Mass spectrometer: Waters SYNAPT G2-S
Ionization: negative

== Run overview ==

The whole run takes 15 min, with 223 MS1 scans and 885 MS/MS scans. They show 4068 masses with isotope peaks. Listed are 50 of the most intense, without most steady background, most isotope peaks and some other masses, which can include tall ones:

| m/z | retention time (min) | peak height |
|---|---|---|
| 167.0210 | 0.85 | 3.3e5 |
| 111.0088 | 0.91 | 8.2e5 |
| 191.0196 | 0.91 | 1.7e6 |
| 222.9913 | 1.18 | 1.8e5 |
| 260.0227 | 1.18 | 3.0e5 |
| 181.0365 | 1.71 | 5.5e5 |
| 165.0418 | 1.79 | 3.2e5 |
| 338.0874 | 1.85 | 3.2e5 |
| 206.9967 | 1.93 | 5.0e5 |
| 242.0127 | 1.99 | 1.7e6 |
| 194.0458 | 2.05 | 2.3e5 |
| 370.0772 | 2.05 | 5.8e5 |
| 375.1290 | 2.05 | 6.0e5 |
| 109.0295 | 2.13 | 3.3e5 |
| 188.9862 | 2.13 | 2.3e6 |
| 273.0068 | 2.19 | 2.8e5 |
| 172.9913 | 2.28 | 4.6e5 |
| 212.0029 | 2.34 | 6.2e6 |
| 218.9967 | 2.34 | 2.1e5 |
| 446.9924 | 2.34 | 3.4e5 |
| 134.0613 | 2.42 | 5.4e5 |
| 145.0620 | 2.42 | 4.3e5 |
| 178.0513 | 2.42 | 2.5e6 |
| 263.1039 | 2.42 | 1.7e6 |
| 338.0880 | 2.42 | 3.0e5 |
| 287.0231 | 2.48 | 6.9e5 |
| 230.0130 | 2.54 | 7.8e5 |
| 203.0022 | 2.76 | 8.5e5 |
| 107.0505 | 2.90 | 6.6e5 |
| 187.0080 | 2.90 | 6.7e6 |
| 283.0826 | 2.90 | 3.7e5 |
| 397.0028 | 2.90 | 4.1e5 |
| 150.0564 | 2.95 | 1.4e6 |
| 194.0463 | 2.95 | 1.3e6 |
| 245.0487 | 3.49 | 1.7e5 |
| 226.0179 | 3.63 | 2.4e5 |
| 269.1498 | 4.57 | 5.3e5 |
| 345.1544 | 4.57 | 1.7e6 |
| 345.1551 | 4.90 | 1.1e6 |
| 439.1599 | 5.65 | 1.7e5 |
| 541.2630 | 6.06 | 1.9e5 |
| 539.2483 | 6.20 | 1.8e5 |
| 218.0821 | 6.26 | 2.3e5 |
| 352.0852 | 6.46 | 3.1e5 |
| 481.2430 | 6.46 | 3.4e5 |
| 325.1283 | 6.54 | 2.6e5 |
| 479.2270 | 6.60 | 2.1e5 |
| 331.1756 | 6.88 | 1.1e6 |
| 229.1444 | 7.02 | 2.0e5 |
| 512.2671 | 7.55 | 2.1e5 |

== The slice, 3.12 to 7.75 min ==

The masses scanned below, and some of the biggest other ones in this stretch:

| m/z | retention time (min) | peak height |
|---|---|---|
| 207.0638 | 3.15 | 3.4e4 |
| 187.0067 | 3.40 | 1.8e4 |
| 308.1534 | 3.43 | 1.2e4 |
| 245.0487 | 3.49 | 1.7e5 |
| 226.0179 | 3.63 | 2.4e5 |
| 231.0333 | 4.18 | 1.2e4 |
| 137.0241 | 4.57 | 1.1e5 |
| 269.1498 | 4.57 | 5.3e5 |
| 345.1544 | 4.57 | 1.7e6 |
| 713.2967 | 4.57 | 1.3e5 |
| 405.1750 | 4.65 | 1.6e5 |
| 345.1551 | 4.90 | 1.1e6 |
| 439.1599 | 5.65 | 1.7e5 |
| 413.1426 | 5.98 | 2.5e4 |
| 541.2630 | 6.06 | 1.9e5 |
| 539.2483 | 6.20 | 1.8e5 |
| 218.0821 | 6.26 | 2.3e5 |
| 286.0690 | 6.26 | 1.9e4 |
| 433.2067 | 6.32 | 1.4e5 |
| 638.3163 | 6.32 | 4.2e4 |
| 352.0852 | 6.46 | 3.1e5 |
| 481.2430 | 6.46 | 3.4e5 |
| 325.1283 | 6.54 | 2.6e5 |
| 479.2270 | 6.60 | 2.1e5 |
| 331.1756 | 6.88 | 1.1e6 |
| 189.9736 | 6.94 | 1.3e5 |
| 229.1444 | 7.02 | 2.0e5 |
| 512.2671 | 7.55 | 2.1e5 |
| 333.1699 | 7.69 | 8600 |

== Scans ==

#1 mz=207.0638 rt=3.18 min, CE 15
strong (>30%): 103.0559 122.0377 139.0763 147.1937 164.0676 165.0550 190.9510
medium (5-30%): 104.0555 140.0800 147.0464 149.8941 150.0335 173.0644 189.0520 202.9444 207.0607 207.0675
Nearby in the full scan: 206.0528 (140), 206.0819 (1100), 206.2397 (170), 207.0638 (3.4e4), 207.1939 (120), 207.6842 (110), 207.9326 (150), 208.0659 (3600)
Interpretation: The ion is C9H12NaO4-. This ion alone may not settle the call.

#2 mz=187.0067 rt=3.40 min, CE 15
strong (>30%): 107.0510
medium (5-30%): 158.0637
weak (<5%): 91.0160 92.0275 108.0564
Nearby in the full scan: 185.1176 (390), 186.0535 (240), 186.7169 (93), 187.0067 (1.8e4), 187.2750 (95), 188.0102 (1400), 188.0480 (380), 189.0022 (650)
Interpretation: [M-H]- of C7H8O4S, probably p-Cresol sulfate, Cc1ccc(OS(=O)(=O)O)cc1. A better scan would help confirm this.
Possible structures for C7H8O4S [M-H]- (probability): p-Cresol sulfate, Cc1ccc(OS(=O)(=O)O)cc1, p=78%; something else, p=22%

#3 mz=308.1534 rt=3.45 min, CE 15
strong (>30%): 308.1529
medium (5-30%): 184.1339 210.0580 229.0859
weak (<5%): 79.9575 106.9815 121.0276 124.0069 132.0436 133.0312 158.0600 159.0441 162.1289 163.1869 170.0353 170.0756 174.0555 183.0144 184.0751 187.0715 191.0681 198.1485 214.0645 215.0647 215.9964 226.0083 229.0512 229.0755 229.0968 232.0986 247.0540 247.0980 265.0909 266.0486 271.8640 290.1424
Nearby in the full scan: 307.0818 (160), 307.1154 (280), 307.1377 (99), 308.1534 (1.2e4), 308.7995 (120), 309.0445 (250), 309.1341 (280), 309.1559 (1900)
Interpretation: Neutral losses: H2O to 290.1424.

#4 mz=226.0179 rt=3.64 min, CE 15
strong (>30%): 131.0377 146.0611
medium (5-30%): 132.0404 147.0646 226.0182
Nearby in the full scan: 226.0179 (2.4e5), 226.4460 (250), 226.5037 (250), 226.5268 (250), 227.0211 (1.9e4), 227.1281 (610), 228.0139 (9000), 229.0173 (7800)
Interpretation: Ion formula probably C9H8NO4S-.

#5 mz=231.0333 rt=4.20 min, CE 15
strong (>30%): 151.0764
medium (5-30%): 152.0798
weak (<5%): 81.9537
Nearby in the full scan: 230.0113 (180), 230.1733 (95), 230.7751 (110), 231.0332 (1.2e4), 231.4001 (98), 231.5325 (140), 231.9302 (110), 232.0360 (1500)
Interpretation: Ion C9H11O5S-, likely [M-H]- of C9H12O5S; structure open. Class: Organic sulfuric acids and derivatives.
Possible structures for C9H12O5S [M-H]- (probability): CCCc1cc(O)cc(OS(=O)(=O)O)c1 (in silico), p=22%; something else, p=78%

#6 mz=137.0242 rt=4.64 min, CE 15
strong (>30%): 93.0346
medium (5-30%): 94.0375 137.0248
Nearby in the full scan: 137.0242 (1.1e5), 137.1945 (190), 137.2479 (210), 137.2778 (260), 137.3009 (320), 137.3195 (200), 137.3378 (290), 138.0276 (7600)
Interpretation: Ion C7H5O3-, likely [M-H]- of C7H6O3; structure open.
Possible structures for C7H6O3 [M-H]- (probability): 3-hydroxybenzoic acid, O=C(O)c1cccc(O)c1, p=26%; Salicylic acid, O=C(O)c1ccccc1O, p=7%; 4-Hydroxybenzoic acid, O=C(O)c1ccc(O)cc1, p=4%; something else, p=63%

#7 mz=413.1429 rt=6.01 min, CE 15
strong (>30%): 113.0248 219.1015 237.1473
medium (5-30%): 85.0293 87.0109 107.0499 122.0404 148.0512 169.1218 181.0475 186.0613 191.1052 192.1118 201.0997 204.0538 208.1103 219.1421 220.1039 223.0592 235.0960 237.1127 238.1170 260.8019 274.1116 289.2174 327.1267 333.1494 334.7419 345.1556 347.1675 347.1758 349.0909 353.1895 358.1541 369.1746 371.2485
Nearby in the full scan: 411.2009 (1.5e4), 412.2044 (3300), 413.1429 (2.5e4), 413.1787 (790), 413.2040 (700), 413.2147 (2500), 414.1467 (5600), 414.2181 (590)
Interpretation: Neutral losses: C6H8O6 to 237.1127.

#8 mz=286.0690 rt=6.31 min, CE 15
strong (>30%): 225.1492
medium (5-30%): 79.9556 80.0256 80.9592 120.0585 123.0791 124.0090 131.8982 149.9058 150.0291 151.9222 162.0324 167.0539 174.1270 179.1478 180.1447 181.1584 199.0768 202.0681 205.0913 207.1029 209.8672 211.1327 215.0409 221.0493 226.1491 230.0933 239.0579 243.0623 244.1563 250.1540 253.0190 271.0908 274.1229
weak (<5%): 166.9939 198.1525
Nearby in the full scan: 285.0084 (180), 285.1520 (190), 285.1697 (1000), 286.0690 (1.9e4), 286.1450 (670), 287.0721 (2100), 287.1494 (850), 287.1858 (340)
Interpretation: Ion formula probably C13H13NNaO5-. This ion alone may not settle the call. Some main peaks are unassigned, so the spectrum may be mixed.

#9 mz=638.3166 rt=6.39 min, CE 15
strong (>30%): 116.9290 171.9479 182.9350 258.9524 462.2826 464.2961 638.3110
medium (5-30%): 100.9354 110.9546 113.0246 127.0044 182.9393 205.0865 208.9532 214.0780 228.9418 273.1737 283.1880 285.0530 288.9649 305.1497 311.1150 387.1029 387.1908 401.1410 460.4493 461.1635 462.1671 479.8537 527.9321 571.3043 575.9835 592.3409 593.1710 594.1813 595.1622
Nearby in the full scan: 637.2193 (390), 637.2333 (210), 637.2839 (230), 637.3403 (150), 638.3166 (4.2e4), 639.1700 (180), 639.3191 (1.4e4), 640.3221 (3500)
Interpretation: Neutral losses: C6H8O6 to 462.2826.

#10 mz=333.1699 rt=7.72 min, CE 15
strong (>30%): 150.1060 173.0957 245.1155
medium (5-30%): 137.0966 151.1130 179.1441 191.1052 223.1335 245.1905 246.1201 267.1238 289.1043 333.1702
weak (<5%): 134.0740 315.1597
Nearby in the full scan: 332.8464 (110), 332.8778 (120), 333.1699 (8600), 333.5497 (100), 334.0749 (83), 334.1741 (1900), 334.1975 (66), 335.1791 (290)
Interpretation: Ion formula probably C19H25O5-. Some main peaks are unassigned, so the spectrum may be mixed.

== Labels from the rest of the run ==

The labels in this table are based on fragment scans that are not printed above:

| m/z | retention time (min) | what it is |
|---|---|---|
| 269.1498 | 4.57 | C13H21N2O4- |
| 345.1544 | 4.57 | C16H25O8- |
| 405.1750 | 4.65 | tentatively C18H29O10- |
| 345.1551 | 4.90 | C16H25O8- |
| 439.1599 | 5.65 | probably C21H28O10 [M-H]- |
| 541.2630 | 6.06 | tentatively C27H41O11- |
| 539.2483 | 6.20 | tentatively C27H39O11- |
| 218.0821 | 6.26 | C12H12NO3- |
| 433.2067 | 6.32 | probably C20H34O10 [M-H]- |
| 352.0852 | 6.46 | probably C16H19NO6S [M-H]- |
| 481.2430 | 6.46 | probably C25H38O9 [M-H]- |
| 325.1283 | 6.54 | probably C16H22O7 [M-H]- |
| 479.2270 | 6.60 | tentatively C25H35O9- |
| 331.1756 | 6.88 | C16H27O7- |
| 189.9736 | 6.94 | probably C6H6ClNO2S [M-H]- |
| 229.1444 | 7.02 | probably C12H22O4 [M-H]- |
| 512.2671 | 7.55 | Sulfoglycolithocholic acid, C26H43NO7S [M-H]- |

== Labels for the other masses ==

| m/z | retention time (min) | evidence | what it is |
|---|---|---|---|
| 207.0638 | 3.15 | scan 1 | probably C9H12NaO4- |
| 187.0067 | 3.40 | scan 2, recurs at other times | likely p-Cresol sulfate, C7H8O4S [M-H]- (perhaps background, or a peak's tail) |
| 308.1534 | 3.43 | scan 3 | not assigned |
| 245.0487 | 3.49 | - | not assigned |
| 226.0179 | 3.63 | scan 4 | tentatively C9H8NO4S- |
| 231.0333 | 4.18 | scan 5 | probably C9H12O5S [M-H]- |
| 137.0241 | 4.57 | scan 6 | probably C7H6O3 [M-H]- |
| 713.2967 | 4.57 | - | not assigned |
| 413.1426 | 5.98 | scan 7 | not assigned |
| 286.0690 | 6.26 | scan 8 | tentatively C13H13NNaO5- (the spectrum may be mixed) |
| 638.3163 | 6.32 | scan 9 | not assigned |
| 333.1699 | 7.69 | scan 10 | tentatively C19H25O5- (the spectrum may be mixed) |